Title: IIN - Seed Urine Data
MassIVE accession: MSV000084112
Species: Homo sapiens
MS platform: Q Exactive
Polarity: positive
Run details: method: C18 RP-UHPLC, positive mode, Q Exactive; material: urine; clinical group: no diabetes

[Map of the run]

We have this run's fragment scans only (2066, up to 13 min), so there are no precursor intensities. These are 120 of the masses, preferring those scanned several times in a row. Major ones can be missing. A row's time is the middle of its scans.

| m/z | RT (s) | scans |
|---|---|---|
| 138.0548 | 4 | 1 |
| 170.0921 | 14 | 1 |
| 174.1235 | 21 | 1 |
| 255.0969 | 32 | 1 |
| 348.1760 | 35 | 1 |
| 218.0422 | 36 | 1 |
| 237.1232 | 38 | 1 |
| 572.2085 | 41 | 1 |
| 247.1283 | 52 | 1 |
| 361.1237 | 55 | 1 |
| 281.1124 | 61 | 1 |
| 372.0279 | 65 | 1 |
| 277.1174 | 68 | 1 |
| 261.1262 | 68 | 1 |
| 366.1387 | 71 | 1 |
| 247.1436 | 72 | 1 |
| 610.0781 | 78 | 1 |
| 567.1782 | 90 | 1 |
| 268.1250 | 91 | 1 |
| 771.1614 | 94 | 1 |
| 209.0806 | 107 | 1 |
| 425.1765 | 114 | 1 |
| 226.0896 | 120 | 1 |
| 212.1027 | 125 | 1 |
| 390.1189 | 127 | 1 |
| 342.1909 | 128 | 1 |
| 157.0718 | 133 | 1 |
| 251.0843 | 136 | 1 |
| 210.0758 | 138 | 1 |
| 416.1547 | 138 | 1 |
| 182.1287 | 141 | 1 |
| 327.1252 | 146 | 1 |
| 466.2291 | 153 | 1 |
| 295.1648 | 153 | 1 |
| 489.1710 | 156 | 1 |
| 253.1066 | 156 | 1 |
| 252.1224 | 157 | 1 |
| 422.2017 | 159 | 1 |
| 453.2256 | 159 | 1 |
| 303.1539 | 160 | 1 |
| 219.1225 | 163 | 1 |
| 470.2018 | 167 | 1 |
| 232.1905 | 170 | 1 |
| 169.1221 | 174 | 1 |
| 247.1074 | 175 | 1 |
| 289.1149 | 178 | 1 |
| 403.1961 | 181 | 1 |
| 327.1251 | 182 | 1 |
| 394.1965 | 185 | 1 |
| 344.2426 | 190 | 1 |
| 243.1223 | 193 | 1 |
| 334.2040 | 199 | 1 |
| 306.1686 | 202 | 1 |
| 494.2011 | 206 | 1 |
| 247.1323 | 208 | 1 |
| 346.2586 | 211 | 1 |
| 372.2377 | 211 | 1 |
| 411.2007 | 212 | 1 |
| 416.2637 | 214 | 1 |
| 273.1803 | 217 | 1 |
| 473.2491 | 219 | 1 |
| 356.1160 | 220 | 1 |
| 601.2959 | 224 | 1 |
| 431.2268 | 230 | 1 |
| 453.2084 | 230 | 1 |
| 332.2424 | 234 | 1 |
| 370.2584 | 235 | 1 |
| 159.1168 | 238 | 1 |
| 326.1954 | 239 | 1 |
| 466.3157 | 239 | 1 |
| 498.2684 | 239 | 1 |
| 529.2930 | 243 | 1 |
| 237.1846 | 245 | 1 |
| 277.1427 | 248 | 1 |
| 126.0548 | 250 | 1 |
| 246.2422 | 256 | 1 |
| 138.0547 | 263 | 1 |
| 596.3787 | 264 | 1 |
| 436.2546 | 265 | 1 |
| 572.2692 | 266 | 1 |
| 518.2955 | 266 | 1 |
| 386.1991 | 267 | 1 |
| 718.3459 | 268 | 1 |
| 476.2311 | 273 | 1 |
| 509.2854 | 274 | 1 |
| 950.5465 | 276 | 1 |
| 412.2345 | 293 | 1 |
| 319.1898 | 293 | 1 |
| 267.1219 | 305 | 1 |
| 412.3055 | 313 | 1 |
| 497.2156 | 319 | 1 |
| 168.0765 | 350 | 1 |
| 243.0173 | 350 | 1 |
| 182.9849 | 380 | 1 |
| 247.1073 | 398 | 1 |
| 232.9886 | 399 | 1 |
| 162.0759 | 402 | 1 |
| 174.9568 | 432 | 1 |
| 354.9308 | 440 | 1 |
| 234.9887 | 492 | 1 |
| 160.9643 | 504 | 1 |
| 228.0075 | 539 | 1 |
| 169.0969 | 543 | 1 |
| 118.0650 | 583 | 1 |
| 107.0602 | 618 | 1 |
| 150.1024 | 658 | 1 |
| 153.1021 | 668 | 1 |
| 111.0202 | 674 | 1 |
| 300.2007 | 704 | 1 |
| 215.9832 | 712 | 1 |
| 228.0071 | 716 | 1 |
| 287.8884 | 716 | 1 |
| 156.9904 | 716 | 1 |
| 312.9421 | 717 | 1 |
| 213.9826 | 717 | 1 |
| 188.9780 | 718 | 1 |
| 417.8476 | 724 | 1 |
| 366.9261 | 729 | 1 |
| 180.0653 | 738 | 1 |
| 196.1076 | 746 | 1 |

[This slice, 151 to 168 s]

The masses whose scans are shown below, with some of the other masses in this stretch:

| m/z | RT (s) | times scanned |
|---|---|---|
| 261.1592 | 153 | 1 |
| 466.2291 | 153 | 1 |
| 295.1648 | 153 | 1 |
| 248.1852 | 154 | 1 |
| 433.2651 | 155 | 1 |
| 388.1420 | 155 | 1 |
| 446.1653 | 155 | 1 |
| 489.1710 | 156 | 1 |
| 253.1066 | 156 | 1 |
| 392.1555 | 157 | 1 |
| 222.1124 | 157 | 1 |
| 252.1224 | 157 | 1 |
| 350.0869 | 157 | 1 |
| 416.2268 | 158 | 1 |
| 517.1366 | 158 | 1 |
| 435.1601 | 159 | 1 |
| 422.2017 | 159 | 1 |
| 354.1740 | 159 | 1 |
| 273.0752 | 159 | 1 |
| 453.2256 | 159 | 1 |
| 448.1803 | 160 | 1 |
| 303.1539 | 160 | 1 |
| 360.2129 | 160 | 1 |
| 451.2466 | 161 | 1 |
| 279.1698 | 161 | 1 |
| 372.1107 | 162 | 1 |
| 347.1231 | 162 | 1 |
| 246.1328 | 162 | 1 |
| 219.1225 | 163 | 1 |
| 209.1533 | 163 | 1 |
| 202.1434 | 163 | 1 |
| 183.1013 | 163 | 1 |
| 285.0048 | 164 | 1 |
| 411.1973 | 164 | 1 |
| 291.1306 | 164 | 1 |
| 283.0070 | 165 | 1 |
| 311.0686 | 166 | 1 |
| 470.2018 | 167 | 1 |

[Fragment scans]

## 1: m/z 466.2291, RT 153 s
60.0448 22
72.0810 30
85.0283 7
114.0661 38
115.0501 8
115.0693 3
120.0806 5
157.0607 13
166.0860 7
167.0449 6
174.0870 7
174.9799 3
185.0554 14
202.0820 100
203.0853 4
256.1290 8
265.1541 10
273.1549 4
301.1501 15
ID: Likely formula C21H31N5O7 ([M+H]+, ion C21H32N5O7+). Estimated probability 0.99. Likely class: Polypeptides.
Fragment ions: 60.0448 C2H6NO+; 72.0810 C4H10N+; 85.0283 C4H5O2+; 114.0661 C4H8N3O+; 115.0501 C4H7N2O2+; 120.0806 C8H10N+; 157.0607 C6H9N2O3+; 166.0860 C9H12NO2+; 167.0449 C7H7N2O3+; 174.0870 C6H12N3O3+; 185.0554 C7H9N2O4+; 202.0820 C7H12N3O4+; 256.1290 C11H18N3O4+; 265.1541 C14H21N2O3+; 301.1501 C12H21N4O5+
Candidates for C21H31N5O7 [M+H]+, with the chance of each: CC(C)C(NC(=O)C(CC(N)=O)NC(=O)C(N)CO)C(=O)NC(Cc1ccccc1)C(=O)O (in silico), p=0.22; not listed, p=0.78

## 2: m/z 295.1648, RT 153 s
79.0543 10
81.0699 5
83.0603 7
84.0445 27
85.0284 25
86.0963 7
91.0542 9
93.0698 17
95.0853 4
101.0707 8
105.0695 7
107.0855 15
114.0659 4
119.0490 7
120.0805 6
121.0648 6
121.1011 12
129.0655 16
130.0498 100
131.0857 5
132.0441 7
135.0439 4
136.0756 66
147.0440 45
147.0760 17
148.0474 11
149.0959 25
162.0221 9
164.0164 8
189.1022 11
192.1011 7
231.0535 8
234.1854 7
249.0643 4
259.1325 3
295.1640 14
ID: Likely formula C15H22N2O4 ([M+H]+, ion C15H23N2O4+). Estimated probability 0.88. Likely class: Carboxylic acids and derivatives.
Fragment ions: 79.0543 C6H7+; 81.0699 C6H9+; 83.0603 C4H7N2+; 84.0445 C4H6NO+; 85.0284 C4H5O2+; 86.0963 C5H12N+; 91.0542 C7H7+; 93.0698 C7H9+; 101.0707 C4H9N2O+; 105.0695 C8H9+; 107.0855 C8H11+; 119.0490 C8H7O+; 120.0805 C8H10N+; 121.0648 C8H9O+; 121.1011 C9H13+; 129.0655 C5H9N2O2+; 130.0498 C5H8NO3+; 131.0857 C10H11+; 132.0441 C8H6NO+; 136.0756 C8H10NO+; 147.0440 C9H7O2+; 147.0760 C5H11N2O3+; 149.0959 C10H13O+; 189.1022 C11H13N2O+; 192.1011 C11H14NO2+; 295.1640 precursor

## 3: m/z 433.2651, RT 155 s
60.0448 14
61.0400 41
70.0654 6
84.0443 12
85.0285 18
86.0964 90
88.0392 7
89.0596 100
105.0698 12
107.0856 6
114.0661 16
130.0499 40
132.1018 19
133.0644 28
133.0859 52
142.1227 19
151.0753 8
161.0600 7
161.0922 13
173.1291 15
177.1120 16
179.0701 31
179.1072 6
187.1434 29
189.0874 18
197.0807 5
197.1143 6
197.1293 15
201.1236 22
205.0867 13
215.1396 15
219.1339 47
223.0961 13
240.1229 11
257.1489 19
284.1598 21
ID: Likely formula C19H36N4O7 ([M+H]+, ion C19H37N4O7+). Estimated probability 0.98. Likely class: Polypeptides.
Fragment ions: 60.0448 C2H6NO+; 70.0654 C4H8N+; 84.0443 C4H6NO+; 85.0285 C4H5O2+; 86.0964 C5H12N+; 88.0392 C3H6NO2+; 89.0596 C4H9O2+; 105.0698 C8H9+; 107.0856 C8H11+; 114.0661 C4H8N3O+; 130.0499 C5H8NO3+; 132.1018 C6H14NO2+; 133.0644 C9H9O+; 133.0859 C6H13O3+; 142.1227 C8H16NO+; 151.0753 C9H11O2+; 161.0600 C10H9O2+; 161.0922 C6H13N2O3+; 173.1291 C8H17N2O2+; 177.1120 C8H17O4+; 179.0701 C10H11O3+; 179.1072 C11H15O2+; 187.1434 C9H19N2O2+; 189.0874 C7H13N2O4+; 197.0807 C10H13O4+; 201.1236 C9H17N2O3+; 205.0867 C12H13O3+; 215.1396 C10H19N2O3+; 219.1339 C9H19N2O4+; 223.0961 C12H15O4+; 240.1229 C12H18NO4+; 257.1489 C12H21N2O4+; 284.1598 C13H22N3O4+

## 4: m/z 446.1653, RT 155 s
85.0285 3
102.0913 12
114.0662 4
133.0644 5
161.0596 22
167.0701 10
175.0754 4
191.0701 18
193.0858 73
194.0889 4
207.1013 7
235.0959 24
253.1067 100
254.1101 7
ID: Composition C19H28NO11+; not identified further. Estimated probability 0.99.
Fragment ions: 133.0644 C9H9O+; 161.0596 C10H9O2+; 167.0701 C9H11O3+; 175.0754 C11H11O2+; 191.0701 C11H11O3+; 193.0858 C11H13O3+; 207.1013 C12H15O3+; 235.0959 C13H15O4+; 253.1067 C13H17O5+

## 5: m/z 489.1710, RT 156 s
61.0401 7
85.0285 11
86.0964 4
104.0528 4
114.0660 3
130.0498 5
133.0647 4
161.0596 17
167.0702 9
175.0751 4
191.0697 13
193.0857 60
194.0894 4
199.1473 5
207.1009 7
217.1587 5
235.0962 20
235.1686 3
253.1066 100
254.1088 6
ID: Formula candidates: C20H29N2O12+, score 0.84. The first would be C20H28N2O12 as [M+H]+. Under C20H29N2O12+: peaks explained: 253.1066 C13H17O5+, 235.0962 C13H15O4+, 217.1587 C15H21O+, 207.1009 C12H15O3+, 199.1473 C15H19+, 193.0857 C11H13O3+, 191.0697 C11H11O3+, 175.0751 C11H11O2+, 167.0702 C9H11O3+, 161.0596 C10H9O2+, 130.0498 C5H8NO3+, 85.0285 C4H5O2+.

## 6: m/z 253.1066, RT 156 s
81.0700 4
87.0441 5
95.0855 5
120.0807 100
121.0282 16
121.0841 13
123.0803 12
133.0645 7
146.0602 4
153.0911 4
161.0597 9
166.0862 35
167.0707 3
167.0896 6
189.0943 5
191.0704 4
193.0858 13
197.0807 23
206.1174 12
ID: Precursor loses C2H4O2 to 193.0858. Low-mass fragments fit 123.0803 C8H11O+, 120.0807 C8H10N+, 95.0855 C7H11+. Possible markers: 120.0807 (phenylalanine immonium).

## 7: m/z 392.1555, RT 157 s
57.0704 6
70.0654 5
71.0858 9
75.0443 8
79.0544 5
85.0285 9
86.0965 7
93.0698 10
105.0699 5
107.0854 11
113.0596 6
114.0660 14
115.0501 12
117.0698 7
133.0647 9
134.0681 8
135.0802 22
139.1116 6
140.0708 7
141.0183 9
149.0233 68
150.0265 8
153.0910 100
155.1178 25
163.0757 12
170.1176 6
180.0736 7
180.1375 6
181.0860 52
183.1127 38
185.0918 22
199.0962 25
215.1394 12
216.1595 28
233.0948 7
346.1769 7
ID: Composition C16H26NO10+; not identified further. This scan alone may not settle the call. Estimated probability 0.91.
Fragment ions: 57.0704 C4H9+; 71.0858 C5H11+; 75.0443 C3H7O2+; 79.0544 C6H7+; 85.0285 C4H5O2+; 93.0698 C7H9+; 105.0699 C8H9+; 107.0854 C8H11+; 113.0596 C6H9O2+; 117.0698 C9H9+; 133.0647 C9H9O+; 135.0802 C9H11O+; 139.1116 C9H15O+; 141.0183 C6H5O4+; 149.0233 C8H5O3+; 153.0910 C9H13O2+; 163.0757 C10H11O2+; 170.1176 C9H16NO2+; 180.1375 C11H18NO+; 181.0860 C10H13O3+; 199.0962 C10H15O4+; 216.1595 C11H22NO3+

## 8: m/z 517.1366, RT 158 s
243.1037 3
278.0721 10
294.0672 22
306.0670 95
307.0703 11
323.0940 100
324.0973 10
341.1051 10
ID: Best ion formula, uncertain: C25H26ClN2O8+. Estimated probability 0.66.
Fragment ions: 278.0721 C18H13ClN+; 294.0672 C18H13ClNO+; 306.0670 C19H13ClNO+; 323.0940 C19H16ClN2O+; 341.1051 C19H18ClN2O2+

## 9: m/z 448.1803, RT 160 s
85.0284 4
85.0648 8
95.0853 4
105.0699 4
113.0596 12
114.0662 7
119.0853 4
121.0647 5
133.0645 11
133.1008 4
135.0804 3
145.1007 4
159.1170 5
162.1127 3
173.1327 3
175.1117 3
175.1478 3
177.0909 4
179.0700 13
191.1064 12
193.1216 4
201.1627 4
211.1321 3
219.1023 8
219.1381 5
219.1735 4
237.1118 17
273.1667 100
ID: Low-mass fragments fit 121.0647 C8H9O+, 114.0662 C4H8N3O+, 113.0596 C6H9O2+, 85.0648 C5H9O+.

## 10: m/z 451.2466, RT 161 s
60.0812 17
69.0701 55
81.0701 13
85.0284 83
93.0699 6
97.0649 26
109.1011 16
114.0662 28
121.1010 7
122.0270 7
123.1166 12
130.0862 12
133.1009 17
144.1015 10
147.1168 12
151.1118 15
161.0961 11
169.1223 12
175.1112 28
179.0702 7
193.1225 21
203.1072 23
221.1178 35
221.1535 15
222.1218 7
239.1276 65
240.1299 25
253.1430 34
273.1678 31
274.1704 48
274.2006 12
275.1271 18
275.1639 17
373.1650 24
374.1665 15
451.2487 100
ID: Best ion formula, uncertain: C20H39N2O7S+. Another ion of the same compound would help confirm this. Estimated probability 0.52.
Fragment ions: 60.0812 C3H10N+; 69.0701 C5H9+; 81.0701 C6H9+; 85.0284 C4H5O2+; 93.0699 C7H9+; 97.0649 C6H9O+; 109.1011 C8H13+; 121.1010 C9H13+; 122.0270 C3H8NO2S+; 123.1166 C9H15+; 130.0862 C6H12NO2+; 133.1009 C10H13+; 144.1015 C7H14NO2+; 147.1168 C11H15+; 151.1118 C10H15O+; 161.0961 C11H13O+; 169.1223 C10H17O2+; 175.1112 C12H15O+; 179.0702 C10H11O3+; 193.1225 C12H17O2+; 203.1072 C13H15O2+; 221.1178 C13H17O3+; 221.1535 C14H21O2+; 239.1276 C13H19O4+; 253.1430 C14H21O4+; 273.1678 C18H25S+; 274.2006 C14H28NO4+; 275.1639 C17H23O3+; 451.2487 precursor

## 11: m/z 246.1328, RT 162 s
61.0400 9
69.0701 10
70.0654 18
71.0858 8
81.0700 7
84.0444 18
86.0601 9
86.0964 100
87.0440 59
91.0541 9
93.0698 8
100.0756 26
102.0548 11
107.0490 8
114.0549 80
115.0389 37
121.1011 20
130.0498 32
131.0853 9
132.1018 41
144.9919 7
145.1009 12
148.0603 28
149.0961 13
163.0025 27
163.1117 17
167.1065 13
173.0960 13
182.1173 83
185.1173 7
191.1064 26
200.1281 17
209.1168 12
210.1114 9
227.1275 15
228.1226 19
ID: Likely formula C11H19NO5 ([M+H]+, ion C11H20NO5+). Estimated probability 0.99. Likely class: Carboxylic acids and derivatives.
Fragment ions: 69.0701 C5H9+; 70.0654 C4H8N+; 71.0858 C5H11+; 81.0700 C6H9+; 84.0444 C4H6NO+; 86.0601 C4H8NO+; 86.0964 C5H12N+; 87.0440 C4H7O2+; 91.0541 C7H7+; 93.0698 C7H9+; 100.0756 C5H10NO+; 102.0548 C4H8NO2+; 107.0490 C7H7O+; 114.0549 C5H8NO2+; 115.0389 C5H7O3+; 121.1011 C9H13+; 130.0498 C5H8NO3+; 131.0853 C10H11+; 132.1018 C6H14NO2+; 148.0603 C5H10NO4+ (C6H10O lost); 149.0961 C10H13O+; 167.1065 C10H15O2+ (CH5NO3 lost); 182.1173 C10H16NO2+ (CH2O2 + H2O lost); 185.1173 C10H17O3+ (CH3NO2 lost); 200.1281 C10H18NO3+ (CH2O2 lost); 210.1114 C11H16NO3+ (2 H2O lost); 228.1226 C11H18NO4+ (H2O lost)
Candidates for C11H19NO5 [M+H]+, with the chance of each: 2-(4-carboxybutanoylamino)-3-methylpentanoic acid, CCC(C)C(NC(=O)CCCC(=O)O)C(=O)O, p=0.16; not listed, p=0.84

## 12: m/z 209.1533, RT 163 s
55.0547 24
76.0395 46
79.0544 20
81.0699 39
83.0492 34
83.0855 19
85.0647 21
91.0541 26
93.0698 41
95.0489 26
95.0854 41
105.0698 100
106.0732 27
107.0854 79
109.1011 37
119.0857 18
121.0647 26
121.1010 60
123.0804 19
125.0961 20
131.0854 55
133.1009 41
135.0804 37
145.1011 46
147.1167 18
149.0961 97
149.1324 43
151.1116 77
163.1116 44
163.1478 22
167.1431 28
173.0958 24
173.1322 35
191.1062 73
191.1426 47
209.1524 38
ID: Likely formula C13H20O2 ([M+H]+, ion C13H21O2+). Estimated probability 0.83.
Fragment ions: 55.0547 C4H7+; 79.0544 C6H7+; 81.0699 C6H9+; 83.0492 C5H7O+; 83.0855 C6H11+; 85.0647 C5H9O+; 91.0541 C7H7+; 93.0698 C7H9+; 95.0489 C6H7O+; 95.0854 C7H11+; 105.0698 C8H9+; 107.0854 C8H11+; 109.1011 C8H13+; 119.0857 C9H11+ (C4H10O2 lost); 121.0647 C8H9O+ (C5H12O lost); 121.1010 C9H13+ (C4H8O2 lost); 123.0804 C8H11O+ (C5H10O lost); 125.0961 C8H13O+ (C5H8O lost); 131.0854 C10H11+; 133.1009 C10H13+ (C3H8O2 lost); 135.0804 C9H11O+ (C4H10O lost); 145.1011 C11H13+; 147.1167 C11H15+ (C2H6O2 lost); 149.0961 C10H13O+ (C3H8O lost); 149.1324 C11H17+ (C2H4O2 lost); 151.1116 C10H15O+ (C3H6O lost); 163.1116 C11H15O+ (C2H6O lost); 163.1478 C12H19+ (CH2O2 lost); 167.1431 C11H19O+ (C2H2O lost); 173.1322 C13H17+ (2 H2O lost); 191.1426 C13H19O+ (H2O lost); 209.1524 precursor

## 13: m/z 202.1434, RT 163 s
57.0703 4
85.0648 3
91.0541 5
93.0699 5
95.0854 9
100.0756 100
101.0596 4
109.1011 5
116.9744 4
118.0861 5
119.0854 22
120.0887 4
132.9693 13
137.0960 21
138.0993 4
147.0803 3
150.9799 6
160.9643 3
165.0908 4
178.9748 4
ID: Likely formula C10H19NO3 ([M+H]+, ion C10H20NO3+). Estimated probability 0.95.
Fragment ions: 91.0541 C7H7+; 93.0699 C7H9+; 95.0854 C7H11+; 100.0756 C5H10NO+; 109.1011 C8H13+ (C2H7NO3 lost); 118.0861 C5H12NO2+ (C5H8O lost); 119.0854 C9H11+; 137.0960 C9H13O+

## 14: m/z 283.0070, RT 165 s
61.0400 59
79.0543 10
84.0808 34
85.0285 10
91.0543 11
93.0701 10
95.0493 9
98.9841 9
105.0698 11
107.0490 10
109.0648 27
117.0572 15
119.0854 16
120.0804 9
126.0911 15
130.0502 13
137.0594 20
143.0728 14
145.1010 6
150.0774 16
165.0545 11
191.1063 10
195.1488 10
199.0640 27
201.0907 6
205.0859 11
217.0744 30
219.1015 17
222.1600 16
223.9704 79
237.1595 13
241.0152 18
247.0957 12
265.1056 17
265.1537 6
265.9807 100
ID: Likely formula C11H11BrN2O2 ([M+H]+, ion C11H12BrN2O2+). Estimated probability 0.94.
Fragment ions: 79.0543 C6H7+; 84.0808 C5H10N+; 85.0285 C4H5O2+; 91.0543 C7H7+; 93.0701 C7H9+; 95.0493 C6H7O+; 105.0698 C8H9+; 107.0490 C7H7O+; 109.0648 C7H9O+; 117.0572 C8H7N+•; 119.0854 C9H11+; 120.0804 C8H10N+; 137.0594 C8H9O2+; 143.0728 C10H9N+•; 223.9704 C9H7BrNO+ (C2H5NO lost); 265.9807 C11H9BrNO2+ (NH3 lost)
Candidates for C11H11BrN2O2 [M+H]+, with the chance of each: 5-Bromo-tryptophan, NC(Cc1c[nH]c2ccc(Br)cc12)C(=O)O, p=0.26; 2-amino-3-(6-bromo-1H-indol-3-yl)propanoic acid, NC(Cc1c[nH]c2cc(Br)ccc12)C(=O)O, p=0.05; not listed, p=0.69

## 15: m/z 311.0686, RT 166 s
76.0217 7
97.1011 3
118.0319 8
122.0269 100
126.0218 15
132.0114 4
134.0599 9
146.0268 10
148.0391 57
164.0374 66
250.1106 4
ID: Likely formula C13H14N2O5S ([M+H]+, ion C13H15N2O5S+). Estimated probability 0.97. Likely class: Carboxylic acids and derivatives.
Fragment ions: 76.0217 C2H6NS+; 118.0319 C4H8NOS+; 122.0269 C3H8NO2S+; 126.0218 C2H8NO3S+; 134.0599 C8H8NO+; 146.0268 C5H8NO2S+; 148.0391 C8H6NO2+; 164.0374 C5H10NO3S+

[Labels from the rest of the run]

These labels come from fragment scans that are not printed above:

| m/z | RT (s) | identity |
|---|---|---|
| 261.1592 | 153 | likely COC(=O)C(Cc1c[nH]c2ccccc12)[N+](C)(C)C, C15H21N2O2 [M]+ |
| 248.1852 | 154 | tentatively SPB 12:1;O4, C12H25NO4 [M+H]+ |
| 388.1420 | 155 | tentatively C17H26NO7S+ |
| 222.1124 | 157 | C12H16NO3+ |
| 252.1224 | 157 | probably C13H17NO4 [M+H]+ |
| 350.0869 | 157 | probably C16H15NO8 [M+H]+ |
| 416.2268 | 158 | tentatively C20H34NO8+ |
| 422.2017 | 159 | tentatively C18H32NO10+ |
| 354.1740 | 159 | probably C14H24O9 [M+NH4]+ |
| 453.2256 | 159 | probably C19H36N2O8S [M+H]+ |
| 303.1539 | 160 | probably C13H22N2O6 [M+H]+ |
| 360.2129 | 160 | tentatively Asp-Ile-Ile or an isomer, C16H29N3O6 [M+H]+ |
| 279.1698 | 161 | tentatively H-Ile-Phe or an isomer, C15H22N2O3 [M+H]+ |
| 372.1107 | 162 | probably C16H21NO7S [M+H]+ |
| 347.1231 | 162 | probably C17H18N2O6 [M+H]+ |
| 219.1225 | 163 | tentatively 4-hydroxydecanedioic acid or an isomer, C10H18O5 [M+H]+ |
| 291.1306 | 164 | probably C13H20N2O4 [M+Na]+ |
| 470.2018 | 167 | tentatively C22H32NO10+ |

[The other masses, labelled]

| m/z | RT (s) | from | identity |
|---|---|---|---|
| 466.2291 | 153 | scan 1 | probably C21H31N5O7 [M+H]+ |
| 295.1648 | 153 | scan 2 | probably C15H22N2O4 [M+H]+ |
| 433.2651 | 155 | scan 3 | probably C19H36N4O7 [M+H]+ |
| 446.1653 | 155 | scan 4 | C19H28NO11+ |
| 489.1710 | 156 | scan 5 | unlabelled |
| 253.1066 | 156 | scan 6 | unlabelled |
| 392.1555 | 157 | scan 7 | probably C16H26NO10+ |
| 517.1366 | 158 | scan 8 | tentatively C25H26ClN2O8+ |
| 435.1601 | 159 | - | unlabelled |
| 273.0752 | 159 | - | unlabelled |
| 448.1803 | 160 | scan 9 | unlabelled |
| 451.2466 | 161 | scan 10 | tentatively C20H39N2O7S+ |
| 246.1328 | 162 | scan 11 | probably C11H19NO5 [M+H]+ |
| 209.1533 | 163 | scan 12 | probably C13H20O2 [M+H]+ |
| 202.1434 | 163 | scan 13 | probably C10H19NO3 [M+H]+ |
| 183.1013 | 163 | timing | probably [M+H-2H2O]+ of the molecule that gives 219.1225 (tentatively 4-hydroxydecanedioic acid or an isomer) |
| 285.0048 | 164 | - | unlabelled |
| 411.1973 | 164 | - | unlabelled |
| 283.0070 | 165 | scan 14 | probably C11H11BrN2O2 [M+H]+ |
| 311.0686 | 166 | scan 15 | probably C13H14N2O5S [M+H]+ |

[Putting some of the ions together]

- At 163 s, 2 masses probably come from one molecule, tentatively 4-hydroxydecanedioic acid or an isomer (C10H18O5): 219.1225 [M+H]+ and 183.1013 [M+H-2H2O]+.